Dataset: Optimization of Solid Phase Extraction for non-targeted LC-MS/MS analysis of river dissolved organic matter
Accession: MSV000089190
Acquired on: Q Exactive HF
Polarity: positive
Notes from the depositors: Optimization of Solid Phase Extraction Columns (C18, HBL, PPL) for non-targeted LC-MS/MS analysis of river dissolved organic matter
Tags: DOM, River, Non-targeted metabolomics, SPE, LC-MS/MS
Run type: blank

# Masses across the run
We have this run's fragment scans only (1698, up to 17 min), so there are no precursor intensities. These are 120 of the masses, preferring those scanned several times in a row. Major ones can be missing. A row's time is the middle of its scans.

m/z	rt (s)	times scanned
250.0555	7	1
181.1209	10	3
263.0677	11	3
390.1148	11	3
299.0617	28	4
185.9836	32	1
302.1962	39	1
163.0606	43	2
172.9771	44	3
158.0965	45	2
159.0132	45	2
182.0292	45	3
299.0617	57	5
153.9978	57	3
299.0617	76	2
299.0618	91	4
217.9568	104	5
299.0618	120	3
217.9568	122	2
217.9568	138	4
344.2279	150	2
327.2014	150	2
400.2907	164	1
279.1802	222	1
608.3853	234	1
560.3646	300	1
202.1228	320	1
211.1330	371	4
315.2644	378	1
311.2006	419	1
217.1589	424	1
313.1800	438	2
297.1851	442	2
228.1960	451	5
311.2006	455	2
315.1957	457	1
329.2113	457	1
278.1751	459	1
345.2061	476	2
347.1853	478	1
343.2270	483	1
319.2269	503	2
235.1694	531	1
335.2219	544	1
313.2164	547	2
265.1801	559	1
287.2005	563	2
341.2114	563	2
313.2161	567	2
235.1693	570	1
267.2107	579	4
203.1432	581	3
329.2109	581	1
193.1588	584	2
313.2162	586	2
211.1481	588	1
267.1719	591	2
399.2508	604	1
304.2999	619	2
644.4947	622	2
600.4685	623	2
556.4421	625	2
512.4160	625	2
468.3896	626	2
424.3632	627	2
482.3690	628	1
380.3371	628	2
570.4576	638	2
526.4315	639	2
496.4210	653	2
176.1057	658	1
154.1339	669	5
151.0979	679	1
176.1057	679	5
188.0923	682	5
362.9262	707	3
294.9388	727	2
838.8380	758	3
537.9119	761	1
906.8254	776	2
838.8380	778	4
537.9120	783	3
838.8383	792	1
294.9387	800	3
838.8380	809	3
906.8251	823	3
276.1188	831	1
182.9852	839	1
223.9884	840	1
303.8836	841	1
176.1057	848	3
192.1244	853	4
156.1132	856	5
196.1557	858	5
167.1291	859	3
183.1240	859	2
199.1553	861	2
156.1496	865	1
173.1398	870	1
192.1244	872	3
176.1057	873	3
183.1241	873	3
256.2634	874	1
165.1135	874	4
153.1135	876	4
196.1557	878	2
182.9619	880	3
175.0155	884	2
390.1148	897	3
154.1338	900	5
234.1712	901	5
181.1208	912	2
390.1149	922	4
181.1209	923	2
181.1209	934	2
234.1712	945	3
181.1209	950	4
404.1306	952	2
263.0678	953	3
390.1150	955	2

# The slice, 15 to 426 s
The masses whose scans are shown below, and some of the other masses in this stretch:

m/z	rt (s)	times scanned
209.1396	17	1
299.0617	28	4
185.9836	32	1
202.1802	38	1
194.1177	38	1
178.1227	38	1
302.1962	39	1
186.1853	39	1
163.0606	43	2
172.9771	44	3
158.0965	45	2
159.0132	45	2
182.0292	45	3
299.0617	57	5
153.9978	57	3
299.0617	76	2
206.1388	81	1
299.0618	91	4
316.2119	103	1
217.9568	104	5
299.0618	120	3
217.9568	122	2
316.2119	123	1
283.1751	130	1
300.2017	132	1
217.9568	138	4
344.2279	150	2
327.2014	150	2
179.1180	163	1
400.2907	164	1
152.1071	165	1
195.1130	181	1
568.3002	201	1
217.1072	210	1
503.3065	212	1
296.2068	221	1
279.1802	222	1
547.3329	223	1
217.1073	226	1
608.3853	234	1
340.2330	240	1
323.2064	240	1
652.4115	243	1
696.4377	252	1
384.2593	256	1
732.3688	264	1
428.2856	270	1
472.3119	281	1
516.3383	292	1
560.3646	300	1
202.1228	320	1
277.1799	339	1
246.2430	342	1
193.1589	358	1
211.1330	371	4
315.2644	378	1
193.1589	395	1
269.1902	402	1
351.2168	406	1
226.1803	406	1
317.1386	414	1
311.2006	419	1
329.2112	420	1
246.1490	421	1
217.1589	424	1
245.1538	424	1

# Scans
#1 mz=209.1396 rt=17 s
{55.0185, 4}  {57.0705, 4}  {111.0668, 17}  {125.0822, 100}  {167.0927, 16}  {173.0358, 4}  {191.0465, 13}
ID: Best ion formula, uncertain: C10H17N4O+.
Fragment ions: 55.0185 C3H3O+ (loss of C7H14N4) | 57.0705 C4H9+ (loss of C6H8N4O) | 111.0668 C4H7N4+ (loss of C6H10O) | 125.0822 C5H9N4+ (loss of C5H8O) | 167.0927 C7H11N4O+ (loss of C3H6)

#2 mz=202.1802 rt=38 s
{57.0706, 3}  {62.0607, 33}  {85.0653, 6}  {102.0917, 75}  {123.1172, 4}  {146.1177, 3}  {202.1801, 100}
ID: Neutral formula C11H23NO2 ([M+H]+); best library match 4-Hydroxy-1-(2-hydroxyethyl)-2,2,6,6-tetramethylpiperidine, SMILES CC1(C)CC(O)CC(C)(C)N1CCO.
Fragment ions: 62.0607 C2H8NO+ (loss of C9H16O) | 85.0653 C5H9O+ (loss of C6H15NO) | 102.0917 C5H12NO+ (loss of C6H12O) | 123.1172 C9H15+ | 146.1177 C7H16NO2+ (loss of C4H8) | 202.1801 C11H24NO2+ precursor

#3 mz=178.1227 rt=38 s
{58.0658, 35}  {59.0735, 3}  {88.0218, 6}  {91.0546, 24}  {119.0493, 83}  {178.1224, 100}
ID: Ion formula C11H16NO+; adduct and structure open. Class: Benzene and substituted derivatives.
Fragment ions: 58.0658 C3H8N+ (loss of C8H8O) | 91.0546 C7H7+ (loss of C4H9NO) | 119.0493 C8H7O+ (loss of C3H9N) | 178.1224 C11H16NO+ precursor
Possible structures for C11H16NO [M]+ (probability): (3-formylphenyl)methyl-trimethylazanium, C[N+](C)(C)Cc1cccc(C=O)c1, p=34% | (2-formylphenyl)methyl-trimethylazanium, C[N+](C)(C)Cc1ccccc1C=O, p=27% | trimethyl(phenacyl)azanium, C[N+](C)(C)CC(=O)c1ccccc1, p=16% | (4-formylphenyl)methyl-trimethylazanium, C[N+](C)(C)Cc1ccc(C=O)cc1, p=4% | not listed, p=19%

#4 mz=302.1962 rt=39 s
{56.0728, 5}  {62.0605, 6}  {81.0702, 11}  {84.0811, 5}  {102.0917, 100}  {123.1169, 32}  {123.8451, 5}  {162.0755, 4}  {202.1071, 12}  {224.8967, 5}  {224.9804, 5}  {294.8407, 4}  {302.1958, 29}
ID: [M+H]+ of C15H27NO5; a weak lead is CC1(C)CC(OC(=O)CCC(=O)O)CC(C)(C)N1CCO or something close to it.
Fragment ions: 62.0605 C2H8NO+ | 81.0702 C6H9+ | 84.0811 C5H10N+ | 102.0917 C5H12NO+ | 123.1169 C9H15+ (loss of C6H13NO5) | 202.1071 C9H16NO4+ (loss of C6H12O) | 302.1958 C15H28NO5+ precursor

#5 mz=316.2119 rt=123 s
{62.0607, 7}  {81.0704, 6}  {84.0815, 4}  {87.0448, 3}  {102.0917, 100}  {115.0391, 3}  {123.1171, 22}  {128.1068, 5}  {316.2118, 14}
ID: Likely formula C16H29NO5 ([M+H]+, ion C16H30NO5+).
Fragment ions: 62.0607 C2H8NO+ | 81.0704 C6H9+ | 102.0917 C5H12NO+ | 123.1171 C9H15+ (loss of C7H15NO5) | 128.1068 C7H14NO+ (loss of C9H16O4) | 316.2118 C16H30NO5+ precursor
Possible structures for C16H29NO5 [M+H]+ (probability): COC(=O)CCC(=O)OCCN1C(C)(C)CC(O)CC1(C)C, p=11% | CC1(C)CC(OC(=O)CCCC(=O)O)CC(C)(C)N1CCO (in silico), p=3% | COC(=O)CCC(=O)OC1CC(C)(C)N(CCO)C(C)(C)C1 (in silico), p=3% | not listed, p=83%

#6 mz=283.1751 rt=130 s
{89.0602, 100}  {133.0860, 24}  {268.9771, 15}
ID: Neutral formula C12H26O7 ([M+H]+); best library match Hexaethylene glycol, SMILES OCCOCCOCCOCCOCCOCCO.
Fragment ions: 89.0602 C4H9O2+ from *CCOCCO | 133.0860 C6H13O3+ from *CCOCCOCCO

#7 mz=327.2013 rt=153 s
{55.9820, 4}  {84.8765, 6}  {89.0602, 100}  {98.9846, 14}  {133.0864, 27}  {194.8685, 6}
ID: Best structure, with high confidence: heptaethylene glycol, OCCOCCOCCOCCOCCOCCOCCO (C14H30O8, [M+H]+). Class: Organooxygen compounds.
Fragment ions: 89.0602 C4H9O2+ from *CCOCCO | 133.0864 C6H13O3+ from *CCOCCOCCO
Possible structures for C14H30O8 [M+H]+ (probability): heptaethylene glycol, OCCOCCOCCOCCOCCOCCOCCO, p=97% | not listed, p=3%

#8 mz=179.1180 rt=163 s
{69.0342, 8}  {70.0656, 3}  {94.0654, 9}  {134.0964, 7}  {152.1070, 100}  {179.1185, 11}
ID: Ion formula C10H15N2O+; adduct and structure open.
Fragment ions: 69.0342 C4H5O+ (loss of C6H10N2) | 94.0654 C6H8N+ (loss of C4H7NO) | 134.0964 C9H12N+ (loss of CH3NO) | 152.1070 C9H14NO+ (loss of HCN) | 179.1185 C10H15N2O+ precursor

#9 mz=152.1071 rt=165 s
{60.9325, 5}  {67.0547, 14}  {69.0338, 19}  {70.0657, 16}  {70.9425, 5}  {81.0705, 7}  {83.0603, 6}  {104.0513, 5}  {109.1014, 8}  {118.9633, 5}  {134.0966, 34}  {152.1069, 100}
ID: Ion formula C9H14NO+; adduct and structure open.
Fragment ions: 67.0547 C5H7+ (loss of C4H7NO) | 69.0338 C4H5O+ (loss of C5H9N) | 70.0657 C4H8N+ (loss of C5H6O) | 81.0705 C6H9+ (loss of C3H5NO) | 109.1014 C8H13+ (loss of HNCO) | 134.0966 C9H12N+ (loss of H2O) | 152.1069 C9H14NO+ precursor

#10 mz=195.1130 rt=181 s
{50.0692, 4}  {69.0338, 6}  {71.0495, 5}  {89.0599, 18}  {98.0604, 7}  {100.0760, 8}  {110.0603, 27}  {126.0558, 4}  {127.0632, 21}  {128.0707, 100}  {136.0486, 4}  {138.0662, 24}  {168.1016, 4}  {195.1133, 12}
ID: Ion formula C10H15N2O2+; adduct and structure open.
Fragment ions: 69.0338 C4H5O+ (loss of C6H10N2O) | 71.0495 C4H7O+ (loss of C6H8N2O) | 98.0604 C5H8NO+ (loss of C5H7NO) | 100.0760 C5H10NO+ (loss of C5H5NO) | 110.0603 C6H8NO+ (loss of C4H7NO) | 126.0558 C6H8NO2+ (loss of C4H7N) | 128.0707 C6H10NO2+ (loss of C4H5N) | 168.1016 C9H14NO2+ (loss of HCN) | 195.1133 C10H15N2O2+ precursor

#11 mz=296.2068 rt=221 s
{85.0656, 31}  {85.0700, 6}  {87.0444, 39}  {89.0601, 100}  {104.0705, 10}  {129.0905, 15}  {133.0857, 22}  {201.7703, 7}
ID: Likely formula C13H26O6 ([M+NH4]+, ion C13H30NO6+).
Fragment ions: 85.0656 C5H9O+ | 87.0444 C4H7O2+ | 89.0601 C4H9O2+ | 129.0905 C7H13O2+ | 133.0857 C6H13O3+ (loss of C7H17NO3)
Possible structures for C13H26O6 [M+NH4]+ (probability): C=CCOCCOCCOCCOCCOCCO, p=49% | not listed, p=51%

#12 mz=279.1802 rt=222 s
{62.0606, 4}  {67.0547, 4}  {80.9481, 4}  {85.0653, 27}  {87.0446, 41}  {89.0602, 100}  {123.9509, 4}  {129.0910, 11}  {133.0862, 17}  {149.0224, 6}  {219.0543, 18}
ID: Comes out with scan 11, and together they fit one molecule, C13H26O6, as [M+NH4]+ there and [M+H]+ here. That would make the ion C13H27O6+.
Fragment ions: 67.0547 C5H7+ | 85.0653 C5H9O+ (loss of C8H18O5) | 87.0446 C4H7O2+ (loss of C9H20O4) | 89.0602 C4H9O2+ (loss of C9H18O4) | 129.0910 C7H13O2+ (loss of C6H14O4) | 133.0862 C6H13O3+ (loss of C7H14O3)
Possible structures for C13H26O6 [M+H]+ (probability): C=CCOCCOCCOCCOCCOCCO, p=17% | C=C(C)OCCOCCOCCOCCOCCO, p=3% | not listed, p=80%

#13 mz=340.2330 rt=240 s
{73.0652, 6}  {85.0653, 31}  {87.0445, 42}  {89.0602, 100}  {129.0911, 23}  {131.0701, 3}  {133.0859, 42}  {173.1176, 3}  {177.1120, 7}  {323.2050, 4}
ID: Tentatively C=CCOCCOCCOCCOCCOCCOCCO (C15H30O7, [M+NH4]+). Class: Organooxygen compounds.
Fragment ions: 73.0652 C4H9O+ | 85.0653 C5H9O+ | 87.0445 C4H7O2+ | 89.0602 C4H9O2+ | 129.0911 C7H13O2+ | 133.0859 C6H13O3+ | 177.1120 C8H17O4+ (loss of C7H17NO3)
Possible structures for C15H30O7 [M+NH4]+ (probability): C=CCOCCOCCOCCOCCOCCOCCO, p=55% | C=C(C)OCCOCCOCCOCCOCCOCCO, p=4% | not listed, p=41%

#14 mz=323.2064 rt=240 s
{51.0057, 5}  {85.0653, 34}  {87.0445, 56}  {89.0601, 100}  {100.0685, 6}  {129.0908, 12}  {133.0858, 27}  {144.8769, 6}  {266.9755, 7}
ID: Elutes with scan 13, and the two masses fit one molecule, C15H30O7, as [M+NH4]+ there and [M+H]+ here. That would make the ion C15H31O7+.
Fragment ions: 85.0653 C5H9O+ | 87.0445 C4H7O2+ | 89.0601 C4H9O2+ | 129.0908 C7H13O2+ (loss of C8H18O5) | 133.0858 C6H13O3+ (loss of C9H18O4)
Possible structures for C15H30O7 [M+H]+ (probability): C=CCOCCOCCOCCOCCOCCOCCO, p=40% | C=C(C)OCCOCCOCCOCCOCCOCCO, p=6% | not listed, p=54%

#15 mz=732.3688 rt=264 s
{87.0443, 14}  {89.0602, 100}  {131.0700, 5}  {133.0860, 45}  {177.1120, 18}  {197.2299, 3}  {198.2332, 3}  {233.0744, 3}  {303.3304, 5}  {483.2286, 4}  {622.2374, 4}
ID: Tentatively O=S(=O)(O)OCCOCCOCCOCCOCCOCCOCCOCCOCCOCCOCCOCCOCCOCCO (C28H58O18S, [M+NH4]+).
Fragment ions: 87.0443 C4H7O2+ | 89.0602 C4H9O2+ | 131.0700 C6H11O3+ | 133.0860 C6H13O3+ | 177.1120 C8H17O4+
Possible structures for C28H58O18S [M+NH4]+ (probability): O=S(=O)(O)OCCOCCOCCOCCOCCOCCOCCOCCOCCOCCOCCOCCOCCOCCO, p=67% | not listed, p=33%

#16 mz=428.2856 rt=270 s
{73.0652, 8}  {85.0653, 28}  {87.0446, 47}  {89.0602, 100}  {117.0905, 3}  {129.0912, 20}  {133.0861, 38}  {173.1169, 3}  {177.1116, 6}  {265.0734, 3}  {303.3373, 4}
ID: Tentatively C=CCOCCOCCOCCOCCOCCOCCOCCOCCO (C19H38O9, [M+NH4]+). Class: Organooxygen compounds.
Fragment ions: 73.0652 C4H9O+ | 85.0653 C5H9O+ | 87.0446 C4H7O2+ | 89.0602 C4H9O2+ | 129.0912 C7H13O2+ | 133.0861 C6H13O3+
Possible structures for C19H38O9 [M+NH4]+ (probability): C=CCOCCOCCOCCOCCOCCOCCOCCOCCO, p=61% | C=C(C)OCCOCCOCCOCCOCCOCCOCCOCCO, p=5% | not listed, p=34%

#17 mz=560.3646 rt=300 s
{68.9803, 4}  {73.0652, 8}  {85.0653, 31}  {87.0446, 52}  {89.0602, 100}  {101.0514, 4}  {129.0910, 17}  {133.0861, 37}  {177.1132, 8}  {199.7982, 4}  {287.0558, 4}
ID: Likely formula C25H50O12 ([M+NH4]+, ion C25H54NO12+). Class: Organooxygen compounds.
Fragment ions: 73.0652 C4H9O+ | 85.0653 C5H9O+ | 87.0446 C4H7O2+ | 89.0602 C4H9O2+ | 129.0910 C7H13O2+ | 133.0861 C6H13O3+ | 177.1132 C8H17O4+
Possible structures for C25H50O12 [M+NH4]+ (probability): C=CCOCCOCCOCCOCCOCCOCCOCCOCCOCCOCCOCCO, p=44% | CC(C)(C)OC(=O)CCOCCOCCOCCOCCOCCOCCOCCOCCOCCO, p=5% | C=C(C)OCCOCCOCCOCCOCCOCCOCCOCCOCCOCCOCCO (in silico), p=3% | not listed, p=48%

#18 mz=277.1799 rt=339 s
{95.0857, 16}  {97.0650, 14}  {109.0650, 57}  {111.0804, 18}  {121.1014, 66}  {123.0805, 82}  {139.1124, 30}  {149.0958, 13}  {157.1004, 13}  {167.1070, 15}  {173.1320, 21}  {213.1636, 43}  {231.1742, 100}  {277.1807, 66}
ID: Ion formula C17H25O3+; adduct and structure open.
Fragment ions: 95.0857 C7H11+ (loss of C10H14O3) | 97.0650 C6H9O+ (loss of C11H16O2) | 109.0650 C7H9O+ (loss of C10H16O2) | 111.0804 C7H11O+ (loss of C10H14O2) | 121.1014 C9H13+ (loss of C8H12O3) | 123.0805 C8H11O+ (loss of C9H14O2) | 139.1124 C9H15O+ (loss of C8H10O2) | 149.0958 C10H13O+ (loss of C7H12O2) | 167.1070 C10H15O2+ (loss of C7H10O) | 173.1320 C13H17+ (loss of C4H8O3) | 213.1636 C16H21+ (loss of CH2O2 + H2O) | 231.1742 C16H23O+ (loss of CH2O2) | 277.1807 C17H25O3+ precursor

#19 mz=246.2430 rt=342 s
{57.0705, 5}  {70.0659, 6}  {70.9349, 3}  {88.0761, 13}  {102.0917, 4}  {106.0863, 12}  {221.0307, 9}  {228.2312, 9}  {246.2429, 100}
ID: Ion formula C14H32NO2+; adduct and structure open.
Fragment ions: 57.0705 C4H9+ (loss of C10H23NO2) | 246.2429 C14H32NO2+ precursor

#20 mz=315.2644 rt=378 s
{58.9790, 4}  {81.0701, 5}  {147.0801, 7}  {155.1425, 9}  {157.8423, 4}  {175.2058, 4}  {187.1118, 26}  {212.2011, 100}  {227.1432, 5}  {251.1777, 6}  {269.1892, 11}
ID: Likely formula C17H34N2O3 ([M+H]+, ion C17H35N2O3+). This scan alone may not settle the call.
Fragment ions: 81.0701 C6H9+ | 147.0801 C10H11O+ | 155.1425 C10H19O+ (loss of C7H16N2O2) | 212.2011 C13H26NO+ (loss of C4H9NO2)
Possible structures (probability): 2-[3-(decanoylamino)propyl-dimethylazaniumyl]acetate, CCCCCCCCCC(=O)NCCC[N+](C)(C)CC(=O)[O-] as [M+H]+, p=22% | carboxymethyl-[3-(decanoylamino)propyl]-dimethylazanium, CCCCCCCCCC(=O)NCCC[N+](C)(C)CC(=O)O as [M]+, p=11% | not listed, p=67%

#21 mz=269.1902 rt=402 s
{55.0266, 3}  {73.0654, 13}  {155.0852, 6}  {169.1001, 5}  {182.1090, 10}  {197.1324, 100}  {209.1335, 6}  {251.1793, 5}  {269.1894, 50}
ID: Ion formula C19H25O+; adduct and structure open.
Fragment ions: 73.0654 C4H9O+ (loss of C15H16) | 155.0852 C12H11+ (loss of C7H14O) | 182.1090 C14H14+• | 197.1324 C15H17+ (loss of C4H8O) | 209.1335 C16H17+ (loss of C3H8O) | 251.1793 C19H23+ (loss of H2O) | 269.1894 C19H25O+ precursor

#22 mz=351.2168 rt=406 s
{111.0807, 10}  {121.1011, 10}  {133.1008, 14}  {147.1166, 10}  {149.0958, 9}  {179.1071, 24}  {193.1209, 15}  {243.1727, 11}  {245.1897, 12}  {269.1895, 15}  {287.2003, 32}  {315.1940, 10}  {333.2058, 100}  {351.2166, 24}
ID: Likely formula C20H30O5 ([M+H]+, ion C20H31O5+).

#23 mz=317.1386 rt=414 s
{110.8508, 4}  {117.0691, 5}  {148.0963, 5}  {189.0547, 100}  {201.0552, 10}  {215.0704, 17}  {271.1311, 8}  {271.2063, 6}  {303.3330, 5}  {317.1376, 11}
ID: Likely formula C18H20O5 ([M+H]+, ion C18H21O5+).
Fragment ions: 189.0547 C11H9O3+ (loss of C7H12O2) | 201.0552 C12H9O3+ (loss of C6H12O2) | 215.0704 C13H11O3+ (loss of C5H10O2) | 317.1376 C18H21O5+ precursor
Possible structures for C18H20O5 [M+H]+ (probability): CC1(C(=O)O)CCCC2(C)c3ccc(C(=O)O)cc3C(=O)CC12 (in silico), p=15% | not listed, p=85%

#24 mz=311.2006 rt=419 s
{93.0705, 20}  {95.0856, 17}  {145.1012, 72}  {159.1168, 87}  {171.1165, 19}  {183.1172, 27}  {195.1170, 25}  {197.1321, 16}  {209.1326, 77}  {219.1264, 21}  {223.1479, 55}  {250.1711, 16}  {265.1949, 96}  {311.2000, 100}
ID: Ion formula C21H27O2+; adduct and structure open.
Fragment ions: 93.0705 C7H9+ | 95.0856 C7H11+ | 145.1012 C11H13+ (loss of C10H14O2) | 159.1168 C12H15+ (loss of C9H12O2) | 171.1165 C13H15+ (loss of C8H12O2) | 183.1172 C14H15+ (loss of C7H12O2) | 195.1170 C15H15+ (loss of C6H12O2) | 197.1321 C15H17+ (loss of C6H10O2) | 209.1326 C16H17+ (loss of C5H10O2) | 223.1479 C17H19+ (loss of C4H8O2) | 265.1949 C20H25+ (loss of CH2O2) | 311.2000 C21H27O2+ precursor

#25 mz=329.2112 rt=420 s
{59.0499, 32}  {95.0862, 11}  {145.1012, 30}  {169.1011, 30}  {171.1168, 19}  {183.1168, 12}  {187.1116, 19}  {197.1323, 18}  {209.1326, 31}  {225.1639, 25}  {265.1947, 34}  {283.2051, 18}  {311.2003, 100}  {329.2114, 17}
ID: Ion formula C21H29O3+; adduct and structure open. Class: Prenol lipids.
Fragment ions: 59.0499 C3H7O+ | 95.0862 C7H11+ | 145.1012 C11H13+ (loss of C10H16O3) | 169.1011 C13H13+ (loss of C8H16O3) | 171.1168 C13H15+ (loss of C8H14O3) | 183.1168 C14H15+ (loss of C7H14O3) | 187.1116 C13H15O+ (loss of C8H14O2) | 197.1323 C15H17+ (loss of C6H12O3) | 209.1326 C16H17+ (loss of C5H12O3) | 225.1639 C17H21+ (loss of C4H8O3) | 311.2003 C21H27O2+ (loss of H2O) | 329.2114 C21H29O3+ precursor

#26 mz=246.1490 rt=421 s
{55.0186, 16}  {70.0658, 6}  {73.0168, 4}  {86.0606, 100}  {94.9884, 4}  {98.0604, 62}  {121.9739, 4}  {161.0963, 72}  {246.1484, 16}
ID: Likely formula C15H19NO2 ([M+H]+, ion C15H20NO2+). Class: Organooxygen compounds.
Fragment ions: 55.0186 C3H3O+ (loss of C12H17NO) | 70.0658 C4H8N+ (loss of C11H12O2) | 86.0606 C4H8NO+ (loss of C11H12O) | 98.0604 C5H8NO+ (loss of C10H12O) | 161.0963 C11H13O+ (loss of C4H7NO) | 246.1484 C15H20NO2+ precursor

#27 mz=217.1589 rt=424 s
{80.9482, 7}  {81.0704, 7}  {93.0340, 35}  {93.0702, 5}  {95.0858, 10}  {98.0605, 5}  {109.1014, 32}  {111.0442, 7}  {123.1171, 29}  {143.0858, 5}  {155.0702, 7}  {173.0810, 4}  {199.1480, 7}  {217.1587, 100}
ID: Ion formula C15H21O+; adduct and structure open.
Fragment ions: 81.0704 C6H9+ (loss of C9H12O) | 93.0340 C6H5O+ (loss of C9H16) | 93.0702 C7H9+ (loss of C8H12O) | 95.0858 C7H11+ (loss of C8H10O) | 109.1014 C8H13+ (loss of C7H8O) | 123.1171 C9H15+ (loss of C6H6O) | 143.0858 C11H11+ (loss of C4H10O) | 199.1480 C15H19+ (loss of H2O) | 217.1587 C15H21O+ precursor

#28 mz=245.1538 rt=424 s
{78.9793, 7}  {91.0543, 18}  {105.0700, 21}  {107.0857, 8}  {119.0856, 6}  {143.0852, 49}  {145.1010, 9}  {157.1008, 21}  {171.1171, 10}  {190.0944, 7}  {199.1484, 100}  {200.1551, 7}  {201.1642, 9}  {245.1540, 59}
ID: Ion formula C16H21O2+; adduct and structure open.
Fragment ions: 91.0543 C7H7+ (loss of C9H14O2) | 105.0700 C8H9+ (loss of C8H12O2) | 107.0857 C8H11+ (loss of C8H10O2) | 119.0856 C9H11+ (loss of C7H10O2) | 143.0852 C11H11+ (loss of C5H10O2) | 145.1010 C11H13+ (loss of C5H8O2) | 157.1008 C12H13+ (loss of C4H8O2) | 171.1171 C13H15+ (loss of C3H6O2) | 199.1484 C15H19+ (loss of CH2O2) | 201.1642 C15H21+ (loss of CO2) | 245.1540 C16H21O2+ precursor
Possible structures (probability): Fenestrel, CCC1C(c2ccccc2)=CCC(C(=O)O)C1C as [M+H]+, p=35% | C=C1C(O)CCC2(C)CC3OC(=O)C4(CC4)C3CC12 as [M+H-H2O]+, p=3% | not listed, p=62%

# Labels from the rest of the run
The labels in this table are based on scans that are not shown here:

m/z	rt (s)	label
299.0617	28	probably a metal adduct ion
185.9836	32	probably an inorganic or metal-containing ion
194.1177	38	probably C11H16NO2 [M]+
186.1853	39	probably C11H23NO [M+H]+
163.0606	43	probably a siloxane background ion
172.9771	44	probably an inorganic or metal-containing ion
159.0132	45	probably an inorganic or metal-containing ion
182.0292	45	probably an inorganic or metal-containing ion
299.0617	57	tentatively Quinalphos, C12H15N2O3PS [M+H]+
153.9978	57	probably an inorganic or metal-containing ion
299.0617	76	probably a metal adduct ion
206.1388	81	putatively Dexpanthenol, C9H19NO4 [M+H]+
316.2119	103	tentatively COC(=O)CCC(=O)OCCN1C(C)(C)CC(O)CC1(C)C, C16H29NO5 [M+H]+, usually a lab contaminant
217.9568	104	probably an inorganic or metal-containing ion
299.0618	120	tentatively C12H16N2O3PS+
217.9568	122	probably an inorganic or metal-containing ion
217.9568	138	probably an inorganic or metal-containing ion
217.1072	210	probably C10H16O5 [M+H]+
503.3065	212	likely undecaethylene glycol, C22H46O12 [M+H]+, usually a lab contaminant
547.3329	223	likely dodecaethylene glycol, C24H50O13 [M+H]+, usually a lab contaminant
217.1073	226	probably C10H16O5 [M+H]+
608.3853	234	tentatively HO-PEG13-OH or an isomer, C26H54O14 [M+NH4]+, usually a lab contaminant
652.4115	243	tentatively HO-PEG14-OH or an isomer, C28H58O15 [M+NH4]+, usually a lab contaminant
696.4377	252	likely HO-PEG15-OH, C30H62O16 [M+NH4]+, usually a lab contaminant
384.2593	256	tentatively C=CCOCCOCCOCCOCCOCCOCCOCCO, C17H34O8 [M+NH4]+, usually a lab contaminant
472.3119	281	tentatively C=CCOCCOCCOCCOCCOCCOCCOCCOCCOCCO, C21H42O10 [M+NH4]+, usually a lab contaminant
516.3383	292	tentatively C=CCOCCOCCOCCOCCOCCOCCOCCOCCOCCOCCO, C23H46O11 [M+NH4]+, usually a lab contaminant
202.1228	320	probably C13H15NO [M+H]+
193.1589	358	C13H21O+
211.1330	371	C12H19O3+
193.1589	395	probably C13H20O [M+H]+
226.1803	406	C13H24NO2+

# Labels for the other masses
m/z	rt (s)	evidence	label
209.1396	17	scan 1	tentatively C10H17N4O+
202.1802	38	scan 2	putatively 4-Hydroxy-1-(2-hydroxyethyl)-2,2,6,6-tetramethylpiperidine, C11H23NO2 [M+H]+, usually a lab contaminant
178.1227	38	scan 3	C11H16NO+
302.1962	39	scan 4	tentatively CC1(C)CC(OC(=O)CCC(=O)O)CC(C)(C)N1CCO or an isomer, C15H27NO5 [M+H]+, usually a lab contaminant
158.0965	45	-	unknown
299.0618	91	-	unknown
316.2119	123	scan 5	probably C16H29NO5 [M+H]+
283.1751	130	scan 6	putatively Hexaethylene glycol, C12H26O7 [M+H]+, usually a lab contaminant
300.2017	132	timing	probably [M+NH4]+ of the molecule that gives 283.1751 (putatively Hexaethylene glycol), usually a lab contaminant
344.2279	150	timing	probably [M+NH4]+ of the molecule that gives 327.2014 (heptaethylene glycol), usually a lab contaminant
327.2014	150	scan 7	heptaethylene glycol, C14H30O8 [M+H]+, usually a lab contaminant
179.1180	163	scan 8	C10H15N2O+
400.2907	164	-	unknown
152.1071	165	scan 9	C9H14NO+
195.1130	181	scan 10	C10H15N2O2+
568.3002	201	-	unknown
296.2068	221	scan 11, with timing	probably [M+NH4]+ of the molecule that gives 279.1802 (C13H26O6)
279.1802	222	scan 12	probably C13H26O6 [M+H]+
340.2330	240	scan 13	tentatively C=CCOCCOCCOCCOCCOCCOCCO, C15H30O7 [M+NH4]+, usually a lab contaminant
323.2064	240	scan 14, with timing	probably [M+H]+ of the molecule that gives 340.2330 (tentatively C=CCOCCOCCOCCOCCOCCOCCO), usually a lab contaminant
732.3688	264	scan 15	tentatively O=S(=O)(O)OCCOCCOCCOCCOCCOCCOCCOCCOCCOCCOCCOCCOCCOCCO, C28H58O18S [M+NH4]+, usually a lab contaminant
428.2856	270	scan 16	tentatively C=CCOCCOCCOCCOCCOCCOCCOCCOCCO, C19H38O9 [M+NH4]+, usually a lab contaminant
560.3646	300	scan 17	probably C25H50O12 [M+NH4]+, in a PEG-type series, so probably a contaminant
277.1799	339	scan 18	C17H25O3+
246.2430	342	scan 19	C14H32NO2+
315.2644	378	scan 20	probably C17H34N2O3 [M+H]+
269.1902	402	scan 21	C19H25O+
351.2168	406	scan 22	probably C20H30O5 [M+H]+
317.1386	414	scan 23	probably C18H20O5 [M+H]+
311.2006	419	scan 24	C21H27O2+
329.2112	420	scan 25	C21H29O3+
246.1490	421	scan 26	probably C15H19NO2 [M+H]+
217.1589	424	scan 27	C15H21O+
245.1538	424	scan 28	C16H21O2+

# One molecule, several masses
- At 130 s, 2 masses probably come from one molecule, putatively Hexaethylene glycol (C12H26O7), usually a lab contaminant: 283.1751 [M+H]+ and 300.2017 [M+NH4]+.
- At 150 s, 2 masses probably come from one molecule, heptaethylene glycol (C14H30O8), usually a lab contaminant: 327.2014 [M+H]+ and 344.2279 [M+NH4]+.
- At 222 s, 2 masses probably come from one molecule, C13H26O6: 279.1802 [M+H]+ and 296.2068 [M+NH4]+.
- At 240 s, 2 masses probably come from one molecule, tentatively C=CCOCCOCCOCCOCCOCCOCCO (C15H30O7), usually a lab contaminant: 340.2330 [M+NH4]+ and 323.2064 [M+H]+.